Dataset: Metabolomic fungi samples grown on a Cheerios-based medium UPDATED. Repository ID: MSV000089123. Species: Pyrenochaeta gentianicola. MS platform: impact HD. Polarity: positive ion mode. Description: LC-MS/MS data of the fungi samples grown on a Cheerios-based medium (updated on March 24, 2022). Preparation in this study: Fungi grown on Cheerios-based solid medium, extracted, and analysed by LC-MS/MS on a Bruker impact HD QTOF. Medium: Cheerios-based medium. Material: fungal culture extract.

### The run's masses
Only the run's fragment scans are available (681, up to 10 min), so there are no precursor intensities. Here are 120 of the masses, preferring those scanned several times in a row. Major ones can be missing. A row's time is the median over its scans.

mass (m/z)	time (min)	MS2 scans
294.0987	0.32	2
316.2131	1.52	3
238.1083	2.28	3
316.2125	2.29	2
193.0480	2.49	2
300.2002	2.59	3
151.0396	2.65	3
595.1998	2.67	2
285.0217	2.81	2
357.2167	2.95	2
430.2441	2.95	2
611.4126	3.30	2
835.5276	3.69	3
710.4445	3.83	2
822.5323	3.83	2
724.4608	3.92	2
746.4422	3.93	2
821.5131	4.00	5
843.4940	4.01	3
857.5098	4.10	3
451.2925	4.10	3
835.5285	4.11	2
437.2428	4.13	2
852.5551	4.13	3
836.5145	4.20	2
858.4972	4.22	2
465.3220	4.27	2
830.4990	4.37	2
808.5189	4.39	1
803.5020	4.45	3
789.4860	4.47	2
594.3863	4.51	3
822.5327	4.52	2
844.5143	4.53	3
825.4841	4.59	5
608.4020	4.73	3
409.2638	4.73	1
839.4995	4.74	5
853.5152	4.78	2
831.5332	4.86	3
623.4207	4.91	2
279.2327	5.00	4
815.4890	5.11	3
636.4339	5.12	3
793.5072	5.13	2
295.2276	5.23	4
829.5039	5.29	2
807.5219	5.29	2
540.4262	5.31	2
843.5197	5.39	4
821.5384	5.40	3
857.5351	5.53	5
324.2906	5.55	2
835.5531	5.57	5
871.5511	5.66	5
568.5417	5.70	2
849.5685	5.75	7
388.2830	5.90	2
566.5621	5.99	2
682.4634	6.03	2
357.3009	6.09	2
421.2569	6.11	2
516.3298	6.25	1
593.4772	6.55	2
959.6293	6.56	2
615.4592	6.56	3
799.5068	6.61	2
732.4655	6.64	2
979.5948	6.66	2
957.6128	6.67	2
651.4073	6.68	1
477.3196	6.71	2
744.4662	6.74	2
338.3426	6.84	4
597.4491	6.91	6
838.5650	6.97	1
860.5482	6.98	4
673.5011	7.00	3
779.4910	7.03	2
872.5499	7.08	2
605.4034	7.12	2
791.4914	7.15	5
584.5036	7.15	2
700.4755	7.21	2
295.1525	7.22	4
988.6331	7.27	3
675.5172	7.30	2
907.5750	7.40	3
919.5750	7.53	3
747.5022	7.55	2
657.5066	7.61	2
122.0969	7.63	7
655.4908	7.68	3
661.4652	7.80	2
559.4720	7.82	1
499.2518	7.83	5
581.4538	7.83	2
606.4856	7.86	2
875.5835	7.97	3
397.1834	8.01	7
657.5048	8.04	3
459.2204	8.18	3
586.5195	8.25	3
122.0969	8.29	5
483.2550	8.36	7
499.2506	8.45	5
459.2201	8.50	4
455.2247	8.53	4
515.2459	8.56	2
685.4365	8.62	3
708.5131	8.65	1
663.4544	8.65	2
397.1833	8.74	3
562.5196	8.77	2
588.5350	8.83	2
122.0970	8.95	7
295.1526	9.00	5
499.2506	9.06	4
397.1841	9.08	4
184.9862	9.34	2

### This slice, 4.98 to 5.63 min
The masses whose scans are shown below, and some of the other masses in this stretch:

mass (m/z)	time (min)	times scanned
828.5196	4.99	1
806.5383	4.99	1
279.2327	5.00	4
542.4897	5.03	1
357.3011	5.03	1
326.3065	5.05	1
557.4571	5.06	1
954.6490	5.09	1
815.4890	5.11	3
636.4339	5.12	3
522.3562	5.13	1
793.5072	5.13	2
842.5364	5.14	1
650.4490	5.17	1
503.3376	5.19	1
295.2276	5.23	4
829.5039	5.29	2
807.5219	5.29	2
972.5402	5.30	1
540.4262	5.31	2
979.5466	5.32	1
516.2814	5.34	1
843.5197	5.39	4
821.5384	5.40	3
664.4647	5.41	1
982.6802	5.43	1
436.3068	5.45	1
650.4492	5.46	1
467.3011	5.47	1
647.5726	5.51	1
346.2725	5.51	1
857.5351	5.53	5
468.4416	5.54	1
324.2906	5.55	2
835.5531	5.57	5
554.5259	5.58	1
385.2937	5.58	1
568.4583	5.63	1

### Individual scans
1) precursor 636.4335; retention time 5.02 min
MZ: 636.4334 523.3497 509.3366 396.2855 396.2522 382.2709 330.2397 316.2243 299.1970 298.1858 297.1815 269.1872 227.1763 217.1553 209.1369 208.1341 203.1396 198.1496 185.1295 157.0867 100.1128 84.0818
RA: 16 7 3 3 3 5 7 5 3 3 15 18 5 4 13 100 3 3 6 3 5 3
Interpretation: C33H58N5O7+; most likely C33H57N5O7 as [M+H]+. No structure assigned. Likely class: Peptidomimetics.
Assigned peaks:
- m/z 100.1128 C6H14N+
- m/z 185.1295 C9H17N2O2+
- m/z 208.1341 C12H18NO2+
- m/z 227.1763 C12H23N2O2+
- m/z 269.1872 C14H25N2O3+
- m/z 297.1815 C15H25N2O4+
- m/z 316.2243 C15H30N3O4+
- m/z 330.2397 C16H32N3O4+
- m/z 382.2709 C20H36N3O4+
- m/z 523.3497 C27H47N4O6+
- m/z 636.4334 C33H58N5O7+ precursor

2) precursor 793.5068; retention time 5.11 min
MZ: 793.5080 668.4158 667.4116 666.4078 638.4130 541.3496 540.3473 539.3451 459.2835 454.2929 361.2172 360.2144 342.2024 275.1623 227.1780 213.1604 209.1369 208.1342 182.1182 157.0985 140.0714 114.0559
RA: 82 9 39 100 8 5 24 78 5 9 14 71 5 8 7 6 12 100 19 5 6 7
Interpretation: Low-mass fragments fit 140.0714 C7H10NO2+, 114.0559 C5H8NO2+.

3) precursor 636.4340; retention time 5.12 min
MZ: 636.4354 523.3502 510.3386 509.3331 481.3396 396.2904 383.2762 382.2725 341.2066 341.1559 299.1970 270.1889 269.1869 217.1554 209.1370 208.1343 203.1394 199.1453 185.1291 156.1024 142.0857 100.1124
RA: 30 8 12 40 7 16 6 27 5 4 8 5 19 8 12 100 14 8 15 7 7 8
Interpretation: C33H58N5O7+; most likely C33H57N5O7 as [M+H]+. No structure assigned. Likely class: Peptidomimetics.
Assigned peaks:
- m/z 100.1124 C6H14N+
- m/z 156.1024 C8H14NO2+
- m/z 185.1291 C9H17N2O2+
- m/z 199.1453 C10H19N2O2+
- m/z 203.1394 C9H19N2O3+
- m/z 208.1343 C12H18NO2+
- m/z 217.1554 C10H21N2O3+
- m/z 269.1869 C14H25N2O3+
- m/z 299.1970 C15H27N2O4+
- m/z 341.1559 C24H21O2+
- m/z 396.2904 C26H38NO2+
- m/z 481.3396 C25H45N4O5+
- m/z 509.3331 C26H45N4O6+
- m/z 523.3502 C27H47N4O6+
- m/z 636.4354 C33H58N5O7+ precursor

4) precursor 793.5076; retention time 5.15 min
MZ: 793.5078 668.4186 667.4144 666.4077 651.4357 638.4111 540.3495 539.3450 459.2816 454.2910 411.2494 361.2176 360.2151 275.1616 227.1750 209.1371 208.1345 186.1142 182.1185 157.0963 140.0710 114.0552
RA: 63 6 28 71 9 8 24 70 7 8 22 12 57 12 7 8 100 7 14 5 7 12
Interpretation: Low-mass fragments fit 140.0710 C7H10NO2+, 114.0552 C5H8NO2+.

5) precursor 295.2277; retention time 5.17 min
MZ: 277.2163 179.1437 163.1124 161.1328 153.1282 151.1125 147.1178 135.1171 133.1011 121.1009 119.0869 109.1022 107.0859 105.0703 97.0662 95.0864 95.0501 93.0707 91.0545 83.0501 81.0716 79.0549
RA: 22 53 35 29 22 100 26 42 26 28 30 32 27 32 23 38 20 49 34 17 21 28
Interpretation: C18H31O3+; most likely C18H30O3 as [M+H]+. No structure assigned.
Assigned peaks:
- m/z 79.0549 C6H7+
- m/z 83.0501 C5H7O+
- m/z 91.0545 C7H7+
- m/z 93.0707 C7H9+
- m/z 95.0501 C6H7O+
- m/z 95.0864 C7H11+
- m/z 105.0703 C8H9+
- m/z 107.0859 C8H11+
- m/z 109.1022 C8H13+
- m/z 119.0869 C9H11+
- m/z 121.1009 C9H13+
- m/z 133.1011 C10H13+
- m/z 135.1171 C10H15+
- m/z 147.1178 C11H15+
- m/z 151.1125 C10H15O+
- m/z 153.1282 C10H17O+
- m/z 161.1328 C12H17+
- m/z 163.1124 C11H15O+
- m/z 179.1437 C12H19O+
- m/z 277.2163 C18H29O2+ (loss of H2O)

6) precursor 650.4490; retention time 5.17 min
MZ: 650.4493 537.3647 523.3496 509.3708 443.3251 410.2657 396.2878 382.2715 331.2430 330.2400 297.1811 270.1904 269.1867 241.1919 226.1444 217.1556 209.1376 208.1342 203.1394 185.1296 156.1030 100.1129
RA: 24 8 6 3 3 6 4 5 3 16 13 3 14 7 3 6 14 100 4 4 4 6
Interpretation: Tentative composition C34H60N5O7+.
Assigned peaks:
- m/z 100.1129 C6H14N+
- m/z 156.1030 C8H14NO2+
- m/z 185.1296 C9H17N2O2+
- m/z 208.1342 C12H18NO2+
- m/z 217.1556 C10H21N2O3+
- m/z 241.1919 C13H25N2O2+
- m/z 269.1867 C14H25N2O3+
- m/z 297.1811 C15H25N2O4+
- m/z 330.2400 C16H32N3O4+
- m/z 382.2715 C20H36N3O4+
- m/z 396.2878 C21H38N3O4+
- m/z 410.2657 C21H36N3O5+
- m/z 523.3496 C27H47N4O6+
- m/z 537.3647 C28H49N4O6+
- m/z 650.4493 C34H60N5O7+ precursor

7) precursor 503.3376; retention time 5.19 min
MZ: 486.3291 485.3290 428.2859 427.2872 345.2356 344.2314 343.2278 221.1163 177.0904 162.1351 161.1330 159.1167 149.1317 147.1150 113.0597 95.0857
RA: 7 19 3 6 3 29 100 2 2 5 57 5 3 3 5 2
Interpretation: Tentative composition C30H47O6+.
Assigned peaks:
- m/z 113.0597 C6H9O2+
- m/z 159.1167 C12H15+
- m/z 161.1330 C12H17+
- m/z 343.2278 C22H31O3+
- m/z 427.2872 C27H39O4+ (loss of C3H8O2)
- m/z 485.3290 C30H45O5+ (loss of H2O)

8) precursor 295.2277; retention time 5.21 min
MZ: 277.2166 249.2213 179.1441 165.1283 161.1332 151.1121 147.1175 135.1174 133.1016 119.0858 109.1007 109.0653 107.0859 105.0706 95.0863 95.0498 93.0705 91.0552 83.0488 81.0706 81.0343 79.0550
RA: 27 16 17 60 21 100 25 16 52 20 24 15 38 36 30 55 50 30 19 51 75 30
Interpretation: Likely the lipid FA 18:3;O (C18H30O3, [M+H]+).
Assigned peaks:
- m/z 79.0550 C6H7+
- m/z 81.0343 C5H5O+
- m/z 81.0706 C6H9+
- m/z 83.0488 C5H7O+
- m/z 91.0552 C7H7+
- m/z 93.0705 C7H9+
- m/z 95.0498 C6H7O+
- m/z 95.0863 C7H11+
- m/z 105.0706 C8H9+
- m/z 107.0859 C8H11+
- m/z 109.0653 C7H9O+
- m/z 109.1007 C8H13+
- m/z 119.0858 C9H11+
- m/z 133.1016 C10H13+
- m/z 135.1174 C10H15+
- m/z 147.1175 C11H15+
- m/z 151.1121 C10H15O+
- m/z 161.1332 C12H17+
- m/z 165.1283 C11H17O+
- m/z 179.1441 C12H19O+
- m/z 249.2213 C17H29O+ (loss of CH2O2)
- m/z 277.2166 C18H29O2+ (loss of H2O)

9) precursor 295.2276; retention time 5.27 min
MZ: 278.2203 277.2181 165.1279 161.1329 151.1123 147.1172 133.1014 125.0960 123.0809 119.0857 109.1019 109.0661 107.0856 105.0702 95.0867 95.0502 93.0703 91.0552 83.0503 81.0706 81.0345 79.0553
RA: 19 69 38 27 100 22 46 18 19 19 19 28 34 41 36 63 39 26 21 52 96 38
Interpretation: Tentatively the lipid FA 18:3;O (C18H30O3, [M+H]+).
Assigned peaks:
- m/z 79.0553 C6H7+
- m/z 81.0345 C5H5O+
- m/z 81.0706 C6H9+
- m/z 83.0503 C5H7O+
- m/z 91.0552 C7H7+
- m/z 93.0703 C7H9+
- m/z 95.0502 C6H7O+
- m/z 95.0867 C7H11+
- m/z 105.0702 C8H9+
- m/z 107.0856 C8H11+
- m/z 109.0661 C7H9O+
- m/z 109.1019 C8H13+
- m/z 119.0857 C9H11+
- m/z 123.0809 C8H11O+
- m/z 125.0960 C8H13O+
- m/z 133.1014 C10H13+
- m/z 147.1172 C11H15+
- m/z 151.1123 C10H15O+
- m/z 161.1329 C12H17+
- m/z 165.1279 C11H17O+
- m/z 277.2181 C18H29O2+ (loss of H2O)

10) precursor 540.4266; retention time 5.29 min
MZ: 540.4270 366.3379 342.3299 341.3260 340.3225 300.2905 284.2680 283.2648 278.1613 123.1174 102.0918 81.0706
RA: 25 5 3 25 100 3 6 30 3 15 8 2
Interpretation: C31H58NO6+; most likely C31H57NO6 as [M+H]+. No structure assigned. Likely class: Fatty Acyls.
Assigned peaks:
- m/z 102.0918 C5H12NO+
- m/z 123.1174 C9H15+
- m/z 283.2648 C18H35O2+
- m/z 340.3225 C21H42NO2+
- m/z 366.3379 C23H44NO2+
- m/z 540.4270 C31H58NO6+ precursor
Chance of each structure for C31H57NO6 [M+H]+:
- CCCCCCCCCCCCCCCC(=O)OCCN1C(C)(C)CC(OC(=O)CCC(=O)O)CC1(C)C (in silico) 0.23
- not listed 0.77

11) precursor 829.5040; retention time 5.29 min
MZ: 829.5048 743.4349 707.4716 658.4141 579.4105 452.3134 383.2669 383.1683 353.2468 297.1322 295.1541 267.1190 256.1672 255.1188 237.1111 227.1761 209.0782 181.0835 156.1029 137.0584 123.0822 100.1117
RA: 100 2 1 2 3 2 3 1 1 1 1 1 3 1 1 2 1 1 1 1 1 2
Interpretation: Low-mass fragments fit 156.1029 C8H14NO2+, 100.1117 C6H14N+.

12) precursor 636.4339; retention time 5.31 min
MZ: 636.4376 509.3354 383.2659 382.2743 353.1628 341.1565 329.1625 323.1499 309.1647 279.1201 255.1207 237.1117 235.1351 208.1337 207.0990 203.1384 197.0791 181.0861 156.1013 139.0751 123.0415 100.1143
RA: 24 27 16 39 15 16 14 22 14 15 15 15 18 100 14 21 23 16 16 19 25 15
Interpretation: C33H58N5O7+; most likely C33H57N5O7 as [M+H]+. No structure assigned. A better scan would help confirm this.
Assigned peaks:
- m/z 139.0751 C8H11O2+
- m/z 181.0861 C10H13O3+
- m/z 207.0990 C7H15N2O5+
- m/z 208.1337 C12H18NO2+
- m/z 237.1117 C11H15N3O3+•
- m/z 255.1207 C8H19N2O7+
- m/z 279.1201 C10H19N2O7+
- m/z 309.1647 C24H21+
- m/z 329.1625 C17H21N4O3+
- m/z 341.1565 C24H21O2+
- m/z 382.2743 C25H36NO2+
- m/z 383.2659 C19H35N4O4+
- m/z 509.3354 C26H45N4O6+
- m/z 636.4376 C33H58N5O7+ precursor

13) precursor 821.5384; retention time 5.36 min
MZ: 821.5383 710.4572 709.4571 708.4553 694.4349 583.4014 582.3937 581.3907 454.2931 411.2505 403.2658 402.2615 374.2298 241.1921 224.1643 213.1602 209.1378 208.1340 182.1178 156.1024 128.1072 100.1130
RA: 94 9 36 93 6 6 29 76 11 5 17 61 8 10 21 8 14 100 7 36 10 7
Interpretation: Low-mass fragments fit 156.1024 C8H14NO2+, 100.1130 C6H14N+.

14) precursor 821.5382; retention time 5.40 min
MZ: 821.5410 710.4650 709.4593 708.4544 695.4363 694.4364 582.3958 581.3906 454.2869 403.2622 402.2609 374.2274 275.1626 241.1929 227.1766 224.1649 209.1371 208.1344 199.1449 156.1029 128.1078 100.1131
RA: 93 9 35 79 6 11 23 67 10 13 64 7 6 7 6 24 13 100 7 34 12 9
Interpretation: Low-mass fragments fit 156.1029 C8H14NO2+, 128.1078 C7H14NO+, 100.1131 C6H14N+.

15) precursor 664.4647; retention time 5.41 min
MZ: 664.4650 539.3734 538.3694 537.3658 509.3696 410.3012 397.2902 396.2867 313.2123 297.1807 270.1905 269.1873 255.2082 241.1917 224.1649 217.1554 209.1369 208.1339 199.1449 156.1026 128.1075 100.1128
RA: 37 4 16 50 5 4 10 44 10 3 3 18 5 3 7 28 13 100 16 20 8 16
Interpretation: C35H62N5O7+; most likely C35H61N5O7 as [M+H]+. No structure assigned. A better scan would help confirm this.
Assigned peaks:
- m/z 100.1128 C6H14N+
- m/z 128.1075 C7H14NO+
- m/z 156.1026 C8H14NO2+
- m/z 199.1449 C10H19N2O2+
- m/z 208.1339 C12H18NO2+
- m/z 217.1554 C10H21N2O3+
- m/z 224.1649 C13H22NO2+
- m/z 255.2082 C14H27N2O2+
- m/z 269.1873 C14H25N2O3+
- m/z 313.2123 C16H29N2O4+
- m/z 396.2867 C21H38N3O4+
- m/z 509.3696 C27H49N4O5+
- m/z 537.3658 C28H49N4O6+
- m/z 664.4650 C35H62N5O7+ precursor

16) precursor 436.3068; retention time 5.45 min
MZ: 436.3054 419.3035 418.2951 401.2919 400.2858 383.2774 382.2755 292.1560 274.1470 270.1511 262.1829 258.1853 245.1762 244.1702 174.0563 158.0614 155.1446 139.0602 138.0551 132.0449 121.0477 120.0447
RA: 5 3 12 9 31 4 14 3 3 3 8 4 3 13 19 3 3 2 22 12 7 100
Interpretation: Ion formula C25H42NO5+; adduct and structure open.
Assigned peaks:
- m/z 120.0447 C7H6NO+
- m/z 132.0449 C8H6NO+
- m/z 138.0551 C7H8NO2+
- m/z 174.0563 C10H8NO2+
- m/z 244.1702 C16H22NO+
- m/z 258.1853 C17H24NO+
- m/z 382.2755 C25H36NO2+ (loss of 3 H2O)
- m/z 400.2858 C25H38NO3+ (loss of 2 H2O)
- m/z 418.2951 C25H40NO4+ (loss of H2O)
- m/z 436.3054 C25H42NO5+ precursor

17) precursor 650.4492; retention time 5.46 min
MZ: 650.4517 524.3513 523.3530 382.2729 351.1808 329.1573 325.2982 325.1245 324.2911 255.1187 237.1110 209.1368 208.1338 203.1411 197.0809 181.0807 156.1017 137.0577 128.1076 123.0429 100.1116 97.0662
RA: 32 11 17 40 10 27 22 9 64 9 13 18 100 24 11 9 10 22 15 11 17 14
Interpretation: Low-mass fragments fit 128.1076 C7H14NO+.

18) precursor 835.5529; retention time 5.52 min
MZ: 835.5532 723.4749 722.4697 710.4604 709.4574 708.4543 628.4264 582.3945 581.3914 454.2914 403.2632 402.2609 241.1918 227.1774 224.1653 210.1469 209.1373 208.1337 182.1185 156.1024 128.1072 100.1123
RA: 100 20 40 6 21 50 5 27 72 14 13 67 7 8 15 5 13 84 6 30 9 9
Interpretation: Low-mass fragments fit 156.1024 C8H14NO2+, 100.1123 C6H14N+.

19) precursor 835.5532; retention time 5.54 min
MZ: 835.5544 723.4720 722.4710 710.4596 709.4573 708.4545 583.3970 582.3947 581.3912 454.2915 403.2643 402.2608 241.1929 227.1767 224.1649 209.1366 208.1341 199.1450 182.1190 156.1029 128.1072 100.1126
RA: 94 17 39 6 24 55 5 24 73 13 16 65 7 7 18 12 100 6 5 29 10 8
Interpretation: Low-mass fragments fit 156.1029 C8H14NO2+, 100.1126 C6H14N+.

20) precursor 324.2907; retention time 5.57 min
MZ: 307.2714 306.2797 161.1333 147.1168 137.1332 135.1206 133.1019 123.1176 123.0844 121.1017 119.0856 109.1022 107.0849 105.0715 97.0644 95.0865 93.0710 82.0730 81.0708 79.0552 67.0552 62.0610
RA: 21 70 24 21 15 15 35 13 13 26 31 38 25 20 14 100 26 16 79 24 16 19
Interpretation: Ion formula C20H38NO2+; adduct and structure open.
Assigned peaks:
- m/z 62.0610 C2H8NO+
- m/z 67.0552 C5H7+
- m/z 79.0552 C6H7+
- m/z 81.0708 C6H9+
- m/z 93.0710 C7H9+
- m/z 95.0865 C7H11+
- m/z 97.0644 C6H9O+
- m/z 109.1022 C8H13+
- m/z 119.0856 C9H11+
- m/z 121.1017 C9H13+
- m/z 123.1176 C9H15+
- m/z 133.1019 C10H13+
- m/z 137.1332 C10H17+
- m/z 147.1168 C11H15+
- m/z 161.1333 C12H17+
- m/z 306.2797 C20H36NO+ (loss of H2O)

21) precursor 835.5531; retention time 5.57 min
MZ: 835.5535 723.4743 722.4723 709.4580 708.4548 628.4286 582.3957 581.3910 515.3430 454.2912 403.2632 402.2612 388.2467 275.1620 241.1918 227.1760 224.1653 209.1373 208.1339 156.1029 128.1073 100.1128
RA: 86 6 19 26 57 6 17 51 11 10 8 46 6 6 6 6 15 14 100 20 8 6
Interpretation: Low-mass fragments fit 156.1029 C8H14NO2+, 128.1073 C7H14NO+, 100.1128 C6H14N+.

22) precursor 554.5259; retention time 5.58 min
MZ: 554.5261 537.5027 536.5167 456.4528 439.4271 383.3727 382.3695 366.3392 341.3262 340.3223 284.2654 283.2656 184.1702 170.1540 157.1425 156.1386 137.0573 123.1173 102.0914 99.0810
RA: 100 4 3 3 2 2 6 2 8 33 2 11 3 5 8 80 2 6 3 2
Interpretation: Tentative formulas, best first: C33H68N3O3+, score 0.83. If right, neutral C33H67N3O3, [M+H]+. If C33H68N3O3+: fragments: 537.5027 C33H65N2O3+, 382.3695 C24H48NO2+, 340.3223 C21H42NO2+, 283.2656 C18H35O2+, 184.1702 C11H22NO+, 170.1540 C10H20NO+, 156.1386 C9H18NO+, 123.1173 C9H15+.

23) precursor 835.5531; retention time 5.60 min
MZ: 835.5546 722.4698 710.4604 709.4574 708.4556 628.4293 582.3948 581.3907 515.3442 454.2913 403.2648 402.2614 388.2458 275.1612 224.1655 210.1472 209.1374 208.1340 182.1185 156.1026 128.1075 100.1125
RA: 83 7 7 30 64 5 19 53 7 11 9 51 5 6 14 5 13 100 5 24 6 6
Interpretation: Low-mass fragments fit 156.1026 C8H14NO2+, 128.1075 C7H14NO+, 100.1125 C6H14N+.

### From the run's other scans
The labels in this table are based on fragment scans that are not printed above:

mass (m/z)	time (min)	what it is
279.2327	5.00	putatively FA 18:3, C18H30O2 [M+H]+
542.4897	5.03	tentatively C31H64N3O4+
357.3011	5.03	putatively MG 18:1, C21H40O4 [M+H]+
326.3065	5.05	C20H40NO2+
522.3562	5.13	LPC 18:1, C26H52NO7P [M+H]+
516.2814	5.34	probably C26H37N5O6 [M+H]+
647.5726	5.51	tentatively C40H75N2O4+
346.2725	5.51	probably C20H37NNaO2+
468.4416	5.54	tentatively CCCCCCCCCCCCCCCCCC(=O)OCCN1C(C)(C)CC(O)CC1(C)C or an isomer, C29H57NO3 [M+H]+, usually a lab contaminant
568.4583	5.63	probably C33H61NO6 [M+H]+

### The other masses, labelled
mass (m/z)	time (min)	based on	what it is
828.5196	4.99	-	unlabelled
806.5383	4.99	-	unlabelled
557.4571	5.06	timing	probably [2M+H]+ of the molecule that gives 279.2327 (putatively FA 18:3)
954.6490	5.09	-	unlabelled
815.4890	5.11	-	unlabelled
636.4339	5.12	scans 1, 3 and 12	probably C33H57N5O7 [M+H]+
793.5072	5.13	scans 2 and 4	unlabelled
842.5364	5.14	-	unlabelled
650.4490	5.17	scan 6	tentatively C34H60N5O7+
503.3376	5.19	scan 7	tentatively C30H47O6+
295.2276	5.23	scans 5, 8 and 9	likely FA 18:3;O, C18H30O3 [M+H]+
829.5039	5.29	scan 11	unlabelled
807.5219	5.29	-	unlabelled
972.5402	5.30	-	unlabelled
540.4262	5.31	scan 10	probably C31H57NO6 [M+H]+
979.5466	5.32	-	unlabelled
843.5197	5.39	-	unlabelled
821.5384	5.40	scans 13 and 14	unlabelled
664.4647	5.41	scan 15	probably C35H61N5O7 [M+H]+
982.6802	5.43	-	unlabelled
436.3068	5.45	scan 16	C25H42NO5+
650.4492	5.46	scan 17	unlabelled
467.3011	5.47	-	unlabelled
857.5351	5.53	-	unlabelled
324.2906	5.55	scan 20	C20H38NO2+
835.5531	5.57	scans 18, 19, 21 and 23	unlabelled
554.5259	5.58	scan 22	unlabelled
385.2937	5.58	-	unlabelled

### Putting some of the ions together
- At 5.00 min, 2 masses probably come from one molecule, putatively FA 18:3 (C18H30O2): 279.2327 [M+H]+ and 557.4571 [2M+H]+.